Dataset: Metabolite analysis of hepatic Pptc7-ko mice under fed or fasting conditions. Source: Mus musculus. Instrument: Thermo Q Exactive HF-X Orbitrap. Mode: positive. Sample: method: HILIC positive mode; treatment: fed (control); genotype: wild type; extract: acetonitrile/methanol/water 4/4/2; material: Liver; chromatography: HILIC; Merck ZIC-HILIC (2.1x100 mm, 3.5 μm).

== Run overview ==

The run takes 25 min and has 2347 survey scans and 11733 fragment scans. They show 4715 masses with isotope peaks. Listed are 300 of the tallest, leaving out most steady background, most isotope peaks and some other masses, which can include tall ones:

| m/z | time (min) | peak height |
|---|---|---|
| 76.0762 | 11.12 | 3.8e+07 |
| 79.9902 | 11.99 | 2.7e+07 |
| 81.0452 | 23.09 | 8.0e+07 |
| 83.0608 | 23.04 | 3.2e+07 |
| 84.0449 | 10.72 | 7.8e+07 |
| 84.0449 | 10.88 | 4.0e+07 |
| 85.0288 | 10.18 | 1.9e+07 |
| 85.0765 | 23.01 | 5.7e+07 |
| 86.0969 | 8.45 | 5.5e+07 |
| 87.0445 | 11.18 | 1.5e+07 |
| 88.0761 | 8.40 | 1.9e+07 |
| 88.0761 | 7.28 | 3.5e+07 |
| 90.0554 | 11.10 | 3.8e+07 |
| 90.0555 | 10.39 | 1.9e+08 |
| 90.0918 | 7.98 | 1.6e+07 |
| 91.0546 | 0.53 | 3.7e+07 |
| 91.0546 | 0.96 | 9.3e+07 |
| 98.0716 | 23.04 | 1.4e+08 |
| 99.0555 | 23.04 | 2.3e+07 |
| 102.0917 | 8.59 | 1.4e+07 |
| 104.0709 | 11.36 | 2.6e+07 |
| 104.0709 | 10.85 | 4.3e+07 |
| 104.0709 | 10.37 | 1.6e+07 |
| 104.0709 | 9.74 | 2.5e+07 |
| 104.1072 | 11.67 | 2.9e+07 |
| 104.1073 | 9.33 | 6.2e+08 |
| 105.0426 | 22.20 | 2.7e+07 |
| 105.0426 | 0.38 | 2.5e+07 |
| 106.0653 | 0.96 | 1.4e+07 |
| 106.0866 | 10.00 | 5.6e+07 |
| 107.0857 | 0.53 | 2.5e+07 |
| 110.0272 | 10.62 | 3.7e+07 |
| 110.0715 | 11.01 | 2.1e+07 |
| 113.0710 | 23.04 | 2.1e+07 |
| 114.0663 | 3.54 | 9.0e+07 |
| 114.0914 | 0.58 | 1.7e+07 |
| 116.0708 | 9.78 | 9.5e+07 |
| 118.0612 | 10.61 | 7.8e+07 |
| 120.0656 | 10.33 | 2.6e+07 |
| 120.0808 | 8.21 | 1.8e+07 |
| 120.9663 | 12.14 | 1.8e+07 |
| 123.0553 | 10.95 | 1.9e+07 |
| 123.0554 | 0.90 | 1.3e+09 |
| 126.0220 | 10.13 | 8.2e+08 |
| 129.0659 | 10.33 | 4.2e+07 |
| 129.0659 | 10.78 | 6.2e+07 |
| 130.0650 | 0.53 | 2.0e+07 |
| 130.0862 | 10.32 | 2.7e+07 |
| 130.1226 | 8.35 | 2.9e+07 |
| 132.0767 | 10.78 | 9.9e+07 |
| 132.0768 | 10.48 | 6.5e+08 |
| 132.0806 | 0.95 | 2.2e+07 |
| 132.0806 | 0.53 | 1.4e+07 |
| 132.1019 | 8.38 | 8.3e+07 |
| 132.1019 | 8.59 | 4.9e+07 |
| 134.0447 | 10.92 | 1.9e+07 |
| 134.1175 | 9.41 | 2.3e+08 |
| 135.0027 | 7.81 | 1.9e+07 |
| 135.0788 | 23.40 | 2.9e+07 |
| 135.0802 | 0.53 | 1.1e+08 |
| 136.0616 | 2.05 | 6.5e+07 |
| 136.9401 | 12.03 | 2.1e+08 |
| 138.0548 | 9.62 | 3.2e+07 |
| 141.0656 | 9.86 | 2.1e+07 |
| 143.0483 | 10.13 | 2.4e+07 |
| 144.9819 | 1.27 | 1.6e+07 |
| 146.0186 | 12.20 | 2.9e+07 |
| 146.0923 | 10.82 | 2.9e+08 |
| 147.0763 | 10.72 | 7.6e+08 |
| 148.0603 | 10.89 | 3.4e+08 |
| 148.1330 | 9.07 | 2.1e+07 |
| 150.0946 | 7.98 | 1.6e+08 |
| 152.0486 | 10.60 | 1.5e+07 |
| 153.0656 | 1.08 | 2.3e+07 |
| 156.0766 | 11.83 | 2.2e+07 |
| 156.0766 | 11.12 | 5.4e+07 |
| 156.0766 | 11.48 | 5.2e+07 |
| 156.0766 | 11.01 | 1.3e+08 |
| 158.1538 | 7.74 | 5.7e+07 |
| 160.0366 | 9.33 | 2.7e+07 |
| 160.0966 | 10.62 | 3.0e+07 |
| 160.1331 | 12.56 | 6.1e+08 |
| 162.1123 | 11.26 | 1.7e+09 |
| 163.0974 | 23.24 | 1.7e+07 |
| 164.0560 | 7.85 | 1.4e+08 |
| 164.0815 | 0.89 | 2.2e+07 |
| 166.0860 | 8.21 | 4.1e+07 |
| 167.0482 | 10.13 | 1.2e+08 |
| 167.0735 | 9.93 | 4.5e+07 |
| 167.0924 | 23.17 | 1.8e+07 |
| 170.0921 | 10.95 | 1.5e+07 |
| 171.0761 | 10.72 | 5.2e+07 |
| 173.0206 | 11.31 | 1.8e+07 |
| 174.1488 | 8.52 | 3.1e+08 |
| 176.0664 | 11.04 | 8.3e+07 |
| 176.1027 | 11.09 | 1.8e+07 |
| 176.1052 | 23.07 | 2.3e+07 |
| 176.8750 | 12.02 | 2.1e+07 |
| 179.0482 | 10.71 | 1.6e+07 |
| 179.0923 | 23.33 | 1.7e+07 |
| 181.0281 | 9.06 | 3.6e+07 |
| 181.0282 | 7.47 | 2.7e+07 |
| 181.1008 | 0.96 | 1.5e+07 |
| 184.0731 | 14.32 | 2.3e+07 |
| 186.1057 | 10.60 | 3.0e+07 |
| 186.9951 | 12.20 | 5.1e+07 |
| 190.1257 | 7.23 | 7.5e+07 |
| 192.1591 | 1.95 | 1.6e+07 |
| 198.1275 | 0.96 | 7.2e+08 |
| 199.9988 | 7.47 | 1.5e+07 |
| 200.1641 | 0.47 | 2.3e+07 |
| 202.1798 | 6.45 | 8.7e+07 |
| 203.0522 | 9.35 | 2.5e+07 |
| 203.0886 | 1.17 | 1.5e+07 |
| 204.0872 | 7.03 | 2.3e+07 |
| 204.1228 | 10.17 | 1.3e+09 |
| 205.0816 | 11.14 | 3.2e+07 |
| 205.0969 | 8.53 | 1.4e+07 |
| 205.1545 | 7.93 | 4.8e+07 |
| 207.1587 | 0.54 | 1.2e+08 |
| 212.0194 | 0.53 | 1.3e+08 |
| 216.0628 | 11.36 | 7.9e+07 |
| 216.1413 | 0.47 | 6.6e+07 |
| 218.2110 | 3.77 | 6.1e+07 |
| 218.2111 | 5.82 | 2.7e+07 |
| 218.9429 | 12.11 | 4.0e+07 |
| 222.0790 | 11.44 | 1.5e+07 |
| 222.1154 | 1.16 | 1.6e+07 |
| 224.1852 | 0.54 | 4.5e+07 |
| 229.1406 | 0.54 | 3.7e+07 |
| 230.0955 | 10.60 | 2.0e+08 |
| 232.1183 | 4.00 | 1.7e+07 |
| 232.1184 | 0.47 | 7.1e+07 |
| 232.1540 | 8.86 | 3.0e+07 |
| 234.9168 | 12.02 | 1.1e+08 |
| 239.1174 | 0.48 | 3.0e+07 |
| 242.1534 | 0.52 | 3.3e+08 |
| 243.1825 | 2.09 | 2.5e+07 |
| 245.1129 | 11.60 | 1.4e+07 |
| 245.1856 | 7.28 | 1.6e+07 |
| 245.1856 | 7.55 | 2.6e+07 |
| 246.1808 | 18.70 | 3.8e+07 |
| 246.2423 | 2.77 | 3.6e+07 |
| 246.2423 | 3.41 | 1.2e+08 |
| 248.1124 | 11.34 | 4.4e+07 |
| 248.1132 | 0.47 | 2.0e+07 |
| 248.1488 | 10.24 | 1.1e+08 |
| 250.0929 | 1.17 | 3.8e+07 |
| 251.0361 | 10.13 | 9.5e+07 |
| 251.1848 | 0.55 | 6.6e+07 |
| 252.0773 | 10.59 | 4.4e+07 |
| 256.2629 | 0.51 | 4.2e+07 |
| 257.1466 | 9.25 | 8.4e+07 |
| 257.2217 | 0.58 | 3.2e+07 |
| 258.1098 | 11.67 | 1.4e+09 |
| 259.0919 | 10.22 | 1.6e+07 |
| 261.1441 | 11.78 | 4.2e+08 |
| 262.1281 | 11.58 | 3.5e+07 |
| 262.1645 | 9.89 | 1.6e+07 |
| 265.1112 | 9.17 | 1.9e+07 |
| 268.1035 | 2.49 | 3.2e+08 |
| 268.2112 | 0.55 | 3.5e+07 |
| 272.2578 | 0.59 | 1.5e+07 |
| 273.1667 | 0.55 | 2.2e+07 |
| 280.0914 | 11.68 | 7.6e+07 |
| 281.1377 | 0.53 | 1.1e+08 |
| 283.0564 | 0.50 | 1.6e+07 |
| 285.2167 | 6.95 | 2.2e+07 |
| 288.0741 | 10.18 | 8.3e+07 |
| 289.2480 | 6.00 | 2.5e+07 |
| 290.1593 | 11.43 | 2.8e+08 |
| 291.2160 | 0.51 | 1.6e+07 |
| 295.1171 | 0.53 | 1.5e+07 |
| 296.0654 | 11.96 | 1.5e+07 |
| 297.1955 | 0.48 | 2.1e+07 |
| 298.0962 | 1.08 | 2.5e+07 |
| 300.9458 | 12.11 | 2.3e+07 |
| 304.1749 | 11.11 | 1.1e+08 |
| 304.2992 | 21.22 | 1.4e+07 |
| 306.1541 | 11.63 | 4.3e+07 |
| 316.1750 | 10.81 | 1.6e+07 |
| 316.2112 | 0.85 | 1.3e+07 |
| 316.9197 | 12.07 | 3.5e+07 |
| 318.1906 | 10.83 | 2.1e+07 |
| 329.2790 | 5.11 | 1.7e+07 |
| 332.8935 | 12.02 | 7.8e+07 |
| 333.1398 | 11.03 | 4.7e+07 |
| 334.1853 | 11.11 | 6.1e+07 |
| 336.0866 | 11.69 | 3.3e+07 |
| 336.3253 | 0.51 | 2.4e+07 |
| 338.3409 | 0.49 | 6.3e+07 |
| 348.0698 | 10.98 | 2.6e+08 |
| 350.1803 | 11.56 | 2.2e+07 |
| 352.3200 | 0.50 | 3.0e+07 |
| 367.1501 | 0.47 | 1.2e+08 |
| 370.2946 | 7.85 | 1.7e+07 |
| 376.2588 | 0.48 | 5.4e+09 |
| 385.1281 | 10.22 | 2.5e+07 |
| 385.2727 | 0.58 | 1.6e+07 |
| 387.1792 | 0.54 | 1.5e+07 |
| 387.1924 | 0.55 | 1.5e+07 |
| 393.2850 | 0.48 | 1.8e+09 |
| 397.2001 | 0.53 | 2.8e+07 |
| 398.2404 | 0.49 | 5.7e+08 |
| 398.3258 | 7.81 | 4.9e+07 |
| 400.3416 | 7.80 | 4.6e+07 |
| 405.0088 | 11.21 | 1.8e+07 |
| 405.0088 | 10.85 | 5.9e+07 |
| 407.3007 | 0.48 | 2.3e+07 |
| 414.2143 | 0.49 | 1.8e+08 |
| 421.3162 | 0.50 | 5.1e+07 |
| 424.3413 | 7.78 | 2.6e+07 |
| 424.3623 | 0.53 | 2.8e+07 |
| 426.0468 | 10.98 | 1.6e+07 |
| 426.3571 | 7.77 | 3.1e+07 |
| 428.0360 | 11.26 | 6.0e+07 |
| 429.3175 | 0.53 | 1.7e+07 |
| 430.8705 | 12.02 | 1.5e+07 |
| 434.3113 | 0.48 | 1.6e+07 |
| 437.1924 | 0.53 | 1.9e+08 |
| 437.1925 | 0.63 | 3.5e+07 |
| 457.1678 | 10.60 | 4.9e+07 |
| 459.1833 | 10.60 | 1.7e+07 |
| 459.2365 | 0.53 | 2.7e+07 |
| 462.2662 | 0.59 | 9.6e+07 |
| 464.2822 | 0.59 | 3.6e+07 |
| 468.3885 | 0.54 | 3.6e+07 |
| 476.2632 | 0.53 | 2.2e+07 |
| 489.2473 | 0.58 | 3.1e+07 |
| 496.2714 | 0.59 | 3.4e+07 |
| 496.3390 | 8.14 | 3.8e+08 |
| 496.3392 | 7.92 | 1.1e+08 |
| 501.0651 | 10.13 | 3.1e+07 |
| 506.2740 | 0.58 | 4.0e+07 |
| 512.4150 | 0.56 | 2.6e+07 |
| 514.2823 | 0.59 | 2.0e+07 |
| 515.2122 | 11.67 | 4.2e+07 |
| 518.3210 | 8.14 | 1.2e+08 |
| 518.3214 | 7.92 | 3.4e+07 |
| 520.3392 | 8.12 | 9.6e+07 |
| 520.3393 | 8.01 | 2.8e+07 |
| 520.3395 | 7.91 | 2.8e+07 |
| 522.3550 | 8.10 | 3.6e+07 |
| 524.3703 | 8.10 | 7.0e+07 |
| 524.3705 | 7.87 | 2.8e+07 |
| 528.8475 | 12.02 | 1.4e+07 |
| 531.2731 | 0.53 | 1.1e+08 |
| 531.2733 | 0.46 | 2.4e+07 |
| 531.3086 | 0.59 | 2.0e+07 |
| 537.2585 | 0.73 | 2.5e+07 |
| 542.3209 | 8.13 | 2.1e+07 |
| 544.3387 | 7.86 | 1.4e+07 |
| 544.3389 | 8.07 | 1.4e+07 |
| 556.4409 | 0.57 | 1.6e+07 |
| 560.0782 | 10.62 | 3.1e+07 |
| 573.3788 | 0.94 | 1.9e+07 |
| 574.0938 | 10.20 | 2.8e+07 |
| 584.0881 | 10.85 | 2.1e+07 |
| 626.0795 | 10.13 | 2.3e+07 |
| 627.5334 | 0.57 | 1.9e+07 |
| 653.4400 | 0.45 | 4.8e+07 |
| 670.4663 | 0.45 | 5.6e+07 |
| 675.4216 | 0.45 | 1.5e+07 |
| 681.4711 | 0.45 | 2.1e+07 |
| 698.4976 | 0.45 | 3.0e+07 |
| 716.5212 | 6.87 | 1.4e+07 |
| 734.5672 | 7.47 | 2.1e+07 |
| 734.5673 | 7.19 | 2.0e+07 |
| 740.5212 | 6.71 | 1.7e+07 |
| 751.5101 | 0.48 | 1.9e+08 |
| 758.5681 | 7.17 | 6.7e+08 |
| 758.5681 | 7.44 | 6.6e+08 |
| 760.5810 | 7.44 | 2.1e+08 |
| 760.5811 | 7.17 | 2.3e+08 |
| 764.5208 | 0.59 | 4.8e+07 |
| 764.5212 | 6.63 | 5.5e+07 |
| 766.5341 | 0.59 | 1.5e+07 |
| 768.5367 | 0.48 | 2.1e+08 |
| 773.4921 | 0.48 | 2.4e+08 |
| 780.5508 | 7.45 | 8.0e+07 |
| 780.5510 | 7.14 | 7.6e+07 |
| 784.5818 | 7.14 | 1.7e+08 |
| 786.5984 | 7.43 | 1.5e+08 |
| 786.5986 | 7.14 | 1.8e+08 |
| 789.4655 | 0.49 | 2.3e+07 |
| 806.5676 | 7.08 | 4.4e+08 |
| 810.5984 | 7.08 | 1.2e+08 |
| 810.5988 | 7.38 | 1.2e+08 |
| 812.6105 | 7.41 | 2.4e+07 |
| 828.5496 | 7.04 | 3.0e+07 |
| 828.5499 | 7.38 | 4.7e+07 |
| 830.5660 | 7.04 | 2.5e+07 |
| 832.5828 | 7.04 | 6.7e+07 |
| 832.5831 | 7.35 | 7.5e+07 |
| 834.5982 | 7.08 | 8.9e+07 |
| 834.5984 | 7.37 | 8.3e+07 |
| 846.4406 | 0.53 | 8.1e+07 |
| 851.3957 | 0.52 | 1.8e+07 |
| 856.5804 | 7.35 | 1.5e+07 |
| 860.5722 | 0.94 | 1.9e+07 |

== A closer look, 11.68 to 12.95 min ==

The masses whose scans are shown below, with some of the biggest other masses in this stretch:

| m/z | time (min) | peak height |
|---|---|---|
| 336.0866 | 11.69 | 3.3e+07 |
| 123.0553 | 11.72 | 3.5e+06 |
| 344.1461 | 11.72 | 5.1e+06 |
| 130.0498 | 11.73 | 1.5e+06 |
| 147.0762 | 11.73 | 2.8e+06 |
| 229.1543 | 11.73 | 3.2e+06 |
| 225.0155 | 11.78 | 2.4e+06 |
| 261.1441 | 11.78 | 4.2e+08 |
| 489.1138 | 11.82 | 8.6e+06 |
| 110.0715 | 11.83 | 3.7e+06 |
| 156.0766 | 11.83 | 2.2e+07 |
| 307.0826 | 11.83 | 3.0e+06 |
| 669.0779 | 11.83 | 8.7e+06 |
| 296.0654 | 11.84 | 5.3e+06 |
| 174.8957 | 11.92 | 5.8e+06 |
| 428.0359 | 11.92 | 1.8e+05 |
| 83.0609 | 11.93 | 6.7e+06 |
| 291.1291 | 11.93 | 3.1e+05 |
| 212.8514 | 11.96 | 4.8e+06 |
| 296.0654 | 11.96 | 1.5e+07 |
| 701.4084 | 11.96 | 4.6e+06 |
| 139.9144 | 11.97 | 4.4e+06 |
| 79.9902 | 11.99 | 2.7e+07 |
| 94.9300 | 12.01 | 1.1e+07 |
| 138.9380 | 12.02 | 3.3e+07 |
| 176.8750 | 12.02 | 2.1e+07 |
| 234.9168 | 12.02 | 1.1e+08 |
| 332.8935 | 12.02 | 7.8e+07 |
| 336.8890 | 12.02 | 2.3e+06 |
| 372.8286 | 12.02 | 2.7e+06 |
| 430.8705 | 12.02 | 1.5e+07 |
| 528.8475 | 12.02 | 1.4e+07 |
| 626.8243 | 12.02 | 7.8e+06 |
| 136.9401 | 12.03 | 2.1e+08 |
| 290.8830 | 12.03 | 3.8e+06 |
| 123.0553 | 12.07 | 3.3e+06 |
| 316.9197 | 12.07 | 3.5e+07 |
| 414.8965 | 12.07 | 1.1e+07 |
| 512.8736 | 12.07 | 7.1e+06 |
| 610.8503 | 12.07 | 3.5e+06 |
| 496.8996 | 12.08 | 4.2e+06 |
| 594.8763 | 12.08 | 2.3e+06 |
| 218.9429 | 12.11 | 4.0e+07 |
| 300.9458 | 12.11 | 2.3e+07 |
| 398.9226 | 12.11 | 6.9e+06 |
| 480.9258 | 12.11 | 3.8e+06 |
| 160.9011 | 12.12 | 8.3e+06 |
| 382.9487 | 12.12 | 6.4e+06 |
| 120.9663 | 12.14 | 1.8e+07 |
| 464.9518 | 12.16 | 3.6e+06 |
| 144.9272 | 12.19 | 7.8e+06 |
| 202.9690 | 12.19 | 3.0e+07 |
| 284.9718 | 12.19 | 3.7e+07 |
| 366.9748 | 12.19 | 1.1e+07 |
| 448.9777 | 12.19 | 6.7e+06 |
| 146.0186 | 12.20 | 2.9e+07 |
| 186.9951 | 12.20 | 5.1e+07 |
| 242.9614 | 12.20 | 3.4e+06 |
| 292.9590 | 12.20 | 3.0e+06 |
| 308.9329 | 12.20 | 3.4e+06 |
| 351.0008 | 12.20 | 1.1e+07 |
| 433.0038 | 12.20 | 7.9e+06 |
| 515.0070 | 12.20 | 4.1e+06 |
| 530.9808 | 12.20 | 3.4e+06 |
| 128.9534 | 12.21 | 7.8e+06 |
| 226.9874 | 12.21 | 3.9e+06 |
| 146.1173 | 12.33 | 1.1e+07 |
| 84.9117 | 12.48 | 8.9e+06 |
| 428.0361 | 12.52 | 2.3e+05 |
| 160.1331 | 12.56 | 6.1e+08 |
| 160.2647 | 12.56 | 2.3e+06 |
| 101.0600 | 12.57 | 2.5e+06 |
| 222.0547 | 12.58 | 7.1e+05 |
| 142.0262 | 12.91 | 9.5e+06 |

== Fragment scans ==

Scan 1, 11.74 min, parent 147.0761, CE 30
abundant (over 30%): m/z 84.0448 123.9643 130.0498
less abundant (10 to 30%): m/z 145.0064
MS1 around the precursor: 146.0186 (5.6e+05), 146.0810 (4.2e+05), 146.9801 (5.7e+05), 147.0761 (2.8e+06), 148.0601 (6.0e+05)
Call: [M+H]+ of C5H10N2O3, probably Glutamine, NC(=O)CCC(N)C(=O)O.
Peak formulas, by exact mass:
84.0448 = C4H6NO+ (loss of CH5NO2)
130.0498 = C5H8NO3+ (loss of NH3)
Chance of each structure for C5H10N2O3 [M+H]+:
Glutamine, NC(=O)CCC(N)C(=O)O 0.88
not listed 0.12

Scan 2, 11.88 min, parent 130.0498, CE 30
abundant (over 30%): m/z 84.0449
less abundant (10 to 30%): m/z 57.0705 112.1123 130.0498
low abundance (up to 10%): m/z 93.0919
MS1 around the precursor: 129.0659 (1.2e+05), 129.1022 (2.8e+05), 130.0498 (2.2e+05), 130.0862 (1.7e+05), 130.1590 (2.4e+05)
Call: Appears at about the same time as scan 1, and the two masses fit one molecule, C5H10N2O3, as [M+H]+ there and [M+H-NH3]+ here. So this ion is probably C5H8NO3+.
Peak formulas, by exact mass:
84.0449 = C4H6NO+ (loss of CH2O2)
130.0498 = C5H8NO3+ (precursor)

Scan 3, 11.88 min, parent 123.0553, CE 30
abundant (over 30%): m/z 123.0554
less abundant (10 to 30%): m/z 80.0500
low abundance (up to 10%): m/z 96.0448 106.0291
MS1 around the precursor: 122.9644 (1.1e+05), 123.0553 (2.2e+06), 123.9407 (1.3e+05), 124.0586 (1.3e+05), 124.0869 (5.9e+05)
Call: [M+H]+ of C6H6N2O, probably Nicotinamide, NC(=O)c1cccnc1. Class: Pyridines and derivatives.
Peak formulas, by exact mass:
80.0500 = C5H6N+ (loss of HNCO)
96.0448 = C5H6NO+ (loss of HCN)
106.0291 = C6H4NO+ (loss of NH3)
123.0554 = C6H7N2O+ (precursor)
Chance of each structure for C6H6N2O [M+H]+:
Nicotinamide, NC(=O)c1cccnc1 0.73
not listed 0.27

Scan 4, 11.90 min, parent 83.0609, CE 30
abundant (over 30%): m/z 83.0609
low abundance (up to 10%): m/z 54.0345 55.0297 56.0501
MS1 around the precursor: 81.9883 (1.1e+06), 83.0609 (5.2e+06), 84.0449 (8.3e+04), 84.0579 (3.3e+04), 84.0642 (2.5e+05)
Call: Best ion formula, uncertain: C4H7N2+. Class: Azoles.
Peak formulas, by exact mass:
54.0345 = C3H4N+ (loss of CH3N)
55.0297 = C2H3N2+ (loss of C2H4)
56.0501 = C3H6N+ (loss of HCN)
83.0609 = C4H7N2+ (precursor)
Chance of each structure for C4H6N2 [M+H]+:
Fomepizole, Cc1cn[nH]c1 0.32
4-methylimidazole, Cc1cnc[nH]1 0.12
1-Methylimidazole, Cn1ccnc1 0.04
2-Methylimidazole, Cc1ncc[nH]1 0.04
not listed 0.48

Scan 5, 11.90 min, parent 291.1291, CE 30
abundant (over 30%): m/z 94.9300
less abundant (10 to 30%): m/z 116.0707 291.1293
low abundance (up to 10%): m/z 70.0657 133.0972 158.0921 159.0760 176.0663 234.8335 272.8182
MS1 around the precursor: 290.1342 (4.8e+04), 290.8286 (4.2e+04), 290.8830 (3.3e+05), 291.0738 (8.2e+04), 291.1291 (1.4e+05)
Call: The ion is C10H19N4O6+. Much of the strong signal is not assigned to this ion. The spectrum may be mixed.

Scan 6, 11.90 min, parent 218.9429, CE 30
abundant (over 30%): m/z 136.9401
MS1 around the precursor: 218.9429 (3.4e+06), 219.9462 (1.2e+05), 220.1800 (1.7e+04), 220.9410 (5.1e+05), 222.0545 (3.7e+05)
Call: Likely salt cluster ion: C2H6O6PNaK+.

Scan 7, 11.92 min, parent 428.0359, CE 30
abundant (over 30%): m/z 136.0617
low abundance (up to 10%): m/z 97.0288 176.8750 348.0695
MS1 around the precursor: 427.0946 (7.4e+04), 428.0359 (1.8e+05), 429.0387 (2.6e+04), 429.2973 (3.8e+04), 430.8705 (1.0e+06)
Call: Tentatively Adenosine 5'-diphosphate, Nc1ncnc2c1ncn2C1OC(COP(=O)(O)OP(=O)(O)O)C(O)C1O (C10H15N5O10P2, [M+H]+). Class: Purine nucleotides.
Peak formulas, by exact mass:
136.0617 = C5H6N5+
348.0695 = C10H15N5O7P+ (loss of HPO3)
Chance of each structure for C10H15N5O10P2 [M+H]+:
Adenosine 5'-diphosphate, Nc1ncnc2c1ncn2C1OC(COP(=O)(O)OP(=O)(O)O)C(O)C1O 0.69
Adenosine 3',5'-diphosphate, Nc1ncnc2c1ncn2C1OC(COP(=O)(O)O)C(OP(=O)(O)O)C1O 0.05
not listed 0.26

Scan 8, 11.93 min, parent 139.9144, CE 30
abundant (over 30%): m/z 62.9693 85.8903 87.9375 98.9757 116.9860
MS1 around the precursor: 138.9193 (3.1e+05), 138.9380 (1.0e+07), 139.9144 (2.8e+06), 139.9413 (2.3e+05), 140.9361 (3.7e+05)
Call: Likely inorganic or metal-containing ion.

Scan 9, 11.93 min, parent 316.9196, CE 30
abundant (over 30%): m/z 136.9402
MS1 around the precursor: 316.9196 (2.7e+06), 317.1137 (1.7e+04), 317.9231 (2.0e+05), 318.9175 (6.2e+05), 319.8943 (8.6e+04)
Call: Likely inorganic or metal-containing ion.

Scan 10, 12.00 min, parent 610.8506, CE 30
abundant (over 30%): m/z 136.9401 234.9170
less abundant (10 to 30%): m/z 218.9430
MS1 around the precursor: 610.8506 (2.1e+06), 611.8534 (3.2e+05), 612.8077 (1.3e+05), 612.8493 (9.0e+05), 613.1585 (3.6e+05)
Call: Likely inorganic or metal-containing ion.

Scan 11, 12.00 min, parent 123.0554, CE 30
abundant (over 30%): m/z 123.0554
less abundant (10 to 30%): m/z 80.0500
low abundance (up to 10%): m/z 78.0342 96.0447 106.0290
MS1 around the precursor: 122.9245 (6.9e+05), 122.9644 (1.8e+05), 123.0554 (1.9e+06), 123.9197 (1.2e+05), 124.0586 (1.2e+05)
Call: Tentatively Nicotinamide, NC(=O)c1cccnc1 (C6H6N2O, [M+H]+).
Peak formulas, by exact mass:
78.0342 = C5H4N+ (loss of CH3NO)
80.0500 = C5H6N+ (loss of HNCO)
96.0447 = C5H6NO+ (loss of HCN)
106.0290 = C6H4NO+ (loss of NH3)
123.0554 = C6H7N2O+ (precursor)
Chance of each structure for C6H6N2O [M+H]+:
Nicotinamide, NC(=O)c1cccnc1 0.65
not listed 0.35

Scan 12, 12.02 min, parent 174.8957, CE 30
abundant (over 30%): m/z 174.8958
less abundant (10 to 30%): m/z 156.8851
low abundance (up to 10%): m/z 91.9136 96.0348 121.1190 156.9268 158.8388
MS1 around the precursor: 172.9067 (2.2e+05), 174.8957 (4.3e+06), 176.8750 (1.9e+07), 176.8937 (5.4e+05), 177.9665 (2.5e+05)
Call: Likely inorganic or metal-containing ion.

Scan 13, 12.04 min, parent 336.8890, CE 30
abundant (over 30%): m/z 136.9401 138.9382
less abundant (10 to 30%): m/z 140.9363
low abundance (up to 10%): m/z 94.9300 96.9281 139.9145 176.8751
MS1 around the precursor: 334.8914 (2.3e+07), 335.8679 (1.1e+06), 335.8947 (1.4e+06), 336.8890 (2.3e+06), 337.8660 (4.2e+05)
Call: Likely inorganic or metal-containing ion.

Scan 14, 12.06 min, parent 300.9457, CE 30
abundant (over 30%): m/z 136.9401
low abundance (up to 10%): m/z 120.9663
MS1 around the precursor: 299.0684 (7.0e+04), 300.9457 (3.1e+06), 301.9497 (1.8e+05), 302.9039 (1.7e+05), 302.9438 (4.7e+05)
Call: Likely salt cluster ion: C6H9O6Na2K2+.

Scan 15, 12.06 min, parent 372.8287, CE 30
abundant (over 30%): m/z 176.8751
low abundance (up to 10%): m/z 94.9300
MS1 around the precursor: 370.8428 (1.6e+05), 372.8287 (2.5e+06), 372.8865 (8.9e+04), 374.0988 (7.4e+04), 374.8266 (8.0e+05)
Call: Likely inorganic or metal-containing ion.

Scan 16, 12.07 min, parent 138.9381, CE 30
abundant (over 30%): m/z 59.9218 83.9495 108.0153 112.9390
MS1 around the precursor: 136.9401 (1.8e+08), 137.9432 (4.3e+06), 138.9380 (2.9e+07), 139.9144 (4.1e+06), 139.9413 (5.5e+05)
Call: Likely inorganic or metal-containing ion.

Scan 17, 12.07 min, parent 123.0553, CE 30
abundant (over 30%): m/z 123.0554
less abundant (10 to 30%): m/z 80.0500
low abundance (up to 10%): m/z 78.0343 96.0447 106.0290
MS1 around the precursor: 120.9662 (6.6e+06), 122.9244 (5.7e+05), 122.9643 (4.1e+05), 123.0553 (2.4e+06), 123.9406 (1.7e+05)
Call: Tentatively Nicotinamide, NC(=O)c1cccnc1 (C6H6N2O, [M+H]+).
Peak formulas, by exact mass:
78.0343 = C5H4N+ (loss of CH3NO)
80.0500 = C5H6N+ (loss of HNCO)
96.0447 = C5H6NO+ (loss of HCN)
106.0290 = C6H4NO+ (loss of NH3)
123.0554 = C6H7N2O+ (precursor)
Chance of each structure for C6H6N2O [M+H]+:
Nicotinamide, NC(=O)c1cccnc1 0.65
not listed 0.35

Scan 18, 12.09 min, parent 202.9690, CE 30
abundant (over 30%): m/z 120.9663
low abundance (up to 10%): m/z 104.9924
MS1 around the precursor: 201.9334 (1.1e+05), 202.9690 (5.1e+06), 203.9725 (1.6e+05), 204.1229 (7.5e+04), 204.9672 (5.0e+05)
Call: Likely inorganic or metal-containing ion.

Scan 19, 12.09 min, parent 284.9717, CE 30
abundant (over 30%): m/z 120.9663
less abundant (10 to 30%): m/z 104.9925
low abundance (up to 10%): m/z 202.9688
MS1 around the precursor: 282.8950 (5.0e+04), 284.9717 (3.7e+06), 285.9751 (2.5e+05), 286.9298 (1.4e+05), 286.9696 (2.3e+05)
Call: Likely inorganic or metal-containing ion.

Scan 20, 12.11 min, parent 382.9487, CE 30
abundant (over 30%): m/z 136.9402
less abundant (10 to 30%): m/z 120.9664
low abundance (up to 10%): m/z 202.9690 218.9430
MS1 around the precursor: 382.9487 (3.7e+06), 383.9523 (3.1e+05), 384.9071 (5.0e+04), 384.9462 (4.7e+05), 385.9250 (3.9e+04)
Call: Likely inorganic or metal-containing ion.

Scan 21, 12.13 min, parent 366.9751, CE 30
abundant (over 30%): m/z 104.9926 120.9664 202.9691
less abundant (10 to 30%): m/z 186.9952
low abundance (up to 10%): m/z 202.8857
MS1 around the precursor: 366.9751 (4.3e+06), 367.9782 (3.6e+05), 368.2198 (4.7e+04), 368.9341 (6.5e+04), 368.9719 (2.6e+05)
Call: Likely salt cluster ion: C6H12O10PNa4+.

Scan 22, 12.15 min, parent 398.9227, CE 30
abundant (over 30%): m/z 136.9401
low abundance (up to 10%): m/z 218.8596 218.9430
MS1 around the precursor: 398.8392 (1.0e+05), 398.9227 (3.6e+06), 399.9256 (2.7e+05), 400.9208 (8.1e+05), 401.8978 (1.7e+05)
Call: Likely inorganic or metal-containing ion.

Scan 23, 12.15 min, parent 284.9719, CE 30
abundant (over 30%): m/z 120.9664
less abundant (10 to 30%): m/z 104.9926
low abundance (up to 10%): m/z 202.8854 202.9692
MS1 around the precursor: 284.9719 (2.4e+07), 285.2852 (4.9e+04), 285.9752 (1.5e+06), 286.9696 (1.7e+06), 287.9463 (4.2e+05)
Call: Likely inorganic or metal-containing ion.

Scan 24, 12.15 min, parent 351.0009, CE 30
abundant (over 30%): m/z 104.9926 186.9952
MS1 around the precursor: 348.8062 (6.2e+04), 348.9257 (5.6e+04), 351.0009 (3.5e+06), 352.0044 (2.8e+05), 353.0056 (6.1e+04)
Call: Likely salt cluster ion: C8H12O8Na5+.

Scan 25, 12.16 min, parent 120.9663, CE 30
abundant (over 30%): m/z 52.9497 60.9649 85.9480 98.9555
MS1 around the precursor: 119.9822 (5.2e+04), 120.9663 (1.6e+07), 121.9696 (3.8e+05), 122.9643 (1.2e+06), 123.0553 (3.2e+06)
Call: Likely inorganic or metal-containing ion.

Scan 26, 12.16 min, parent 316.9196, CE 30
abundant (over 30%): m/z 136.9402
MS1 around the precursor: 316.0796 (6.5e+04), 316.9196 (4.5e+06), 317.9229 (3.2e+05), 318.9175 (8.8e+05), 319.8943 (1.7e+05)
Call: Likely inorganic or metal-containing ion.

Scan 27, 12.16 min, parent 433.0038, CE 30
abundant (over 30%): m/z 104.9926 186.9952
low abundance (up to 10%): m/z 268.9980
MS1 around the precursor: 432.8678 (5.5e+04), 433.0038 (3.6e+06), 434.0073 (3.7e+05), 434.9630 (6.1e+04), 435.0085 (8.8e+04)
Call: Likely salt cluster ion: C10H15O10Na6+.

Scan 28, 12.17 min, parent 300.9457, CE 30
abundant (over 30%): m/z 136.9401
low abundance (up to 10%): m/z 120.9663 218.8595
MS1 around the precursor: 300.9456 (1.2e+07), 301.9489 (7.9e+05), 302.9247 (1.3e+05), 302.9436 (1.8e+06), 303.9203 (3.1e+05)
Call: Likely salt cluster ion: C6H9O6Na2K2+.

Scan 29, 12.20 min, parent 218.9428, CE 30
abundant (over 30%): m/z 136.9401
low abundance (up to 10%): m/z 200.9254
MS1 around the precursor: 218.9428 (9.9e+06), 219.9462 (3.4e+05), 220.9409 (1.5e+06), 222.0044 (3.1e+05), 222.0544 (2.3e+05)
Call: Likely inorganic or metal-containing ion.

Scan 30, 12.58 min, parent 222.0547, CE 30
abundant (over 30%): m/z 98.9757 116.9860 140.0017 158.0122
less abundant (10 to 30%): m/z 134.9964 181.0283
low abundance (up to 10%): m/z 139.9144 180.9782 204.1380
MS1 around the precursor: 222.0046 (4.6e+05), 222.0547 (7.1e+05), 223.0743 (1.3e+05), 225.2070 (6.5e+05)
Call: Likely calcium adduct ion: CaC8H12N3O2+.

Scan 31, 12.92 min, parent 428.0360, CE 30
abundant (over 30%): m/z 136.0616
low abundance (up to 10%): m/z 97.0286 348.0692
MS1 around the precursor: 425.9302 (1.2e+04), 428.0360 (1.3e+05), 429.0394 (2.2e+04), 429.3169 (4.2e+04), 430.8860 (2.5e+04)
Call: Tentatively Adenosine 5'-diphosphate, Nc1ncnc2c1ncn2C1OC(COP(=O)(O)OP(=O)(O)O)C(O)C1O (C10H15N5O10P2, [M+H]+).
Peak formulas, by exact mass:
136.0616 = C5H6N5+
Chance of each structure for C10H15N5O10P2 [M+H]+:
Adenosine 5'-diphosphate, Nc1ncnc2c1ncn2C1OC(COP(=O)(O)OP(=O)(O)O)C(O)C1O 0.69
Adenosine 3',5'-diphosphate, Nc1ncnc2c1ncn2C1OC(COP(=O)(O)O)C(OP(=O)(O)O)C1O 0.05
not listed 0.26

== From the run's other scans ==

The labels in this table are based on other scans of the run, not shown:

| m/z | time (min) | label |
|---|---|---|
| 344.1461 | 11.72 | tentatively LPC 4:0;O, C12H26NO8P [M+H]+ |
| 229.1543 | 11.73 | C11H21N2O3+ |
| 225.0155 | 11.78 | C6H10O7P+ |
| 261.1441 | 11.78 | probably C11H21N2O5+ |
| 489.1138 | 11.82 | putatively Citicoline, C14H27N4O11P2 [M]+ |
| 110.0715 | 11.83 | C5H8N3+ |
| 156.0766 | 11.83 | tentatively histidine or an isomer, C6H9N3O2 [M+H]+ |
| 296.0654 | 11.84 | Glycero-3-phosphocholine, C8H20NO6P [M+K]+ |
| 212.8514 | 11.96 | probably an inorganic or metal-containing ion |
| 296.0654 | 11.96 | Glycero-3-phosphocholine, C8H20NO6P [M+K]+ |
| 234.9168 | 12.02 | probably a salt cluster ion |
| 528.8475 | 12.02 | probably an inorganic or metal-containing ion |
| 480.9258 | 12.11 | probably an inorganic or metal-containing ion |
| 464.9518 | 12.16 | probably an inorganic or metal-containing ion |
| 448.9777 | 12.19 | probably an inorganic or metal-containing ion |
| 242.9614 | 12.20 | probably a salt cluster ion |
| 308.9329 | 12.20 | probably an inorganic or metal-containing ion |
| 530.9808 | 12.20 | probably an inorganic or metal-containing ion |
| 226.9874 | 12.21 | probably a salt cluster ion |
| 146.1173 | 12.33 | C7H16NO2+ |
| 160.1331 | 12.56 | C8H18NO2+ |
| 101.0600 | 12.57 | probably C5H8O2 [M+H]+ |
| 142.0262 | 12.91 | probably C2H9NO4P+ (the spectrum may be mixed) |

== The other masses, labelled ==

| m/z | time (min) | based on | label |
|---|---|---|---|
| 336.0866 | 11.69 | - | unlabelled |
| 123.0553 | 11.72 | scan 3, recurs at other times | likely Nicotinamide, C6H6N2O [M+H]+ (perhaps background, or a peak's tail) |
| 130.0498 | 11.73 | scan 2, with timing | probably [M+H-NH3]+ of the molecule that gives 147.0762 (likely Glutamine) |
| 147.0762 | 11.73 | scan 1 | likely Glutamine, C5H10N2O3 [M+H]+ |
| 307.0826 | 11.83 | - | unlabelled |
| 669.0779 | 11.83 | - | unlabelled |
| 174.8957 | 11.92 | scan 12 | probably an inorganic or metal-containing ion |
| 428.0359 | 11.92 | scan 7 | tentatively Adenosine 5'-diphosphate, C10H15N5O10P2 [M+H]+ |
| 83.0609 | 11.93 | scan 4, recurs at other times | tentatively C4H7N2+ (perhaps background, or a peak's tail) |
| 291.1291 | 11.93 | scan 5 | probably C10H19N4O6+ (the spectrum may be mixed) |
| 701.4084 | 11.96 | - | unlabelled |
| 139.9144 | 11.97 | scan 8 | probably an inorganic or metal-containing ion |
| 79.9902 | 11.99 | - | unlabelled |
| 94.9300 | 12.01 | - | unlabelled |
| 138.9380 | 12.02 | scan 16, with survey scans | probably an isotope peak of 136.9401 |
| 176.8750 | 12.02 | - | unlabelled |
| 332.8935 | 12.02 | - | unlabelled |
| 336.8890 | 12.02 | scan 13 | probably an inorganic or metal-containing ion |
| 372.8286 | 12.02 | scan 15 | probably an inorganic or metal-containing ion |
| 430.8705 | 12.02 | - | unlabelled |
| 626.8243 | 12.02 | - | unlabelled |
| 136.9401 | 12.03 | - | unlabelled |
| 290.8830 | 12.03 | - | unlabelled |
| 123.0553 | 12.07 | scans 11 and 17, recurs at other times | tentatively Nicotinamide, C6H6N2O [M+H]+ (perhaps background, or a peak's tail) |
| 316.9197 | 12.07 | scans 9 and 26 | probably an inorganic or metal-containing ion |
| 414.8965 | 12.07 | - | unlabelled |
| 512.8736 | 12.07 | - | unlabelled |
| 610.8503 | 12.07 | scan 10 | probably an inorganic or metal-containing ion |
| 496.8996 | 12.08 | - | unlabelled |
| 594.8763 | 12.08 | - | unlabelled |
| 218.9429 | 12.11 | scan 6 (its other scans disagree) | probably a salt cluster ion |
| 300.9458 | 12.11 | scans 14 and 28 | probably a salt cluster ion |
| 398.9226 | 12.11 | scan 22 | probably an inorganic or metal-containing ion |
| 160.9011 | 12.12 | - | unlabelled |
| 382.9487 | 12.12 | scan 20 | probably an inorganic or metal-containing ion |
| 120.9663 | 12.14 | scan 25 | probably an inorganic or metal-containing ion |
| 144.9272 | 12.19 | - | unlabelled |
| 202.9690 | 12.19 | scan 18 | probably an inorganic or metal-containing ion |
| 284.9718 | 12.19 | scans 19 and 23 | probably an inorganic or metal-containing ion |
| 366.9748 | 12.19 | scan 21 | probably a salt cluster ion |
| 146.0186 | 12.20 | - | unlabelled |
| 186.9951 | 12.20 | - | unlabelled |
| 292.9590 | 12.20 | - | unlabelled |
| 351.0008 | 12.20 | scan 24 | probably a salt cluster ion |
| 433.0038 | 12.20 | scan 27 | probably a salt cluster ion |
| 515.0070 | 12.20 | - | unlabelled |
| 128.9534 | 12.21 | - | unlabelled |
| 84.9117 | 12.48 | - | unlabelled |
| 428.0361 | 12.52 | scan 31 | tentatively Adenosine 5'-diphosphate, C10H15N5O10P2 [M+H]+ |
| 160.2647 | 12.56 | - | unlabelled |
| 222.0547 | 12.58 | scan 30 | probably a calcium adduct ion |

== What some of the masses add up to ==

- At 11.73 min, 2 masses probably come from one molecule, likely Glutamine (C5H10N2O3): 147.0762 [M+H]+ and 130.0498 [M+H-NH3]+.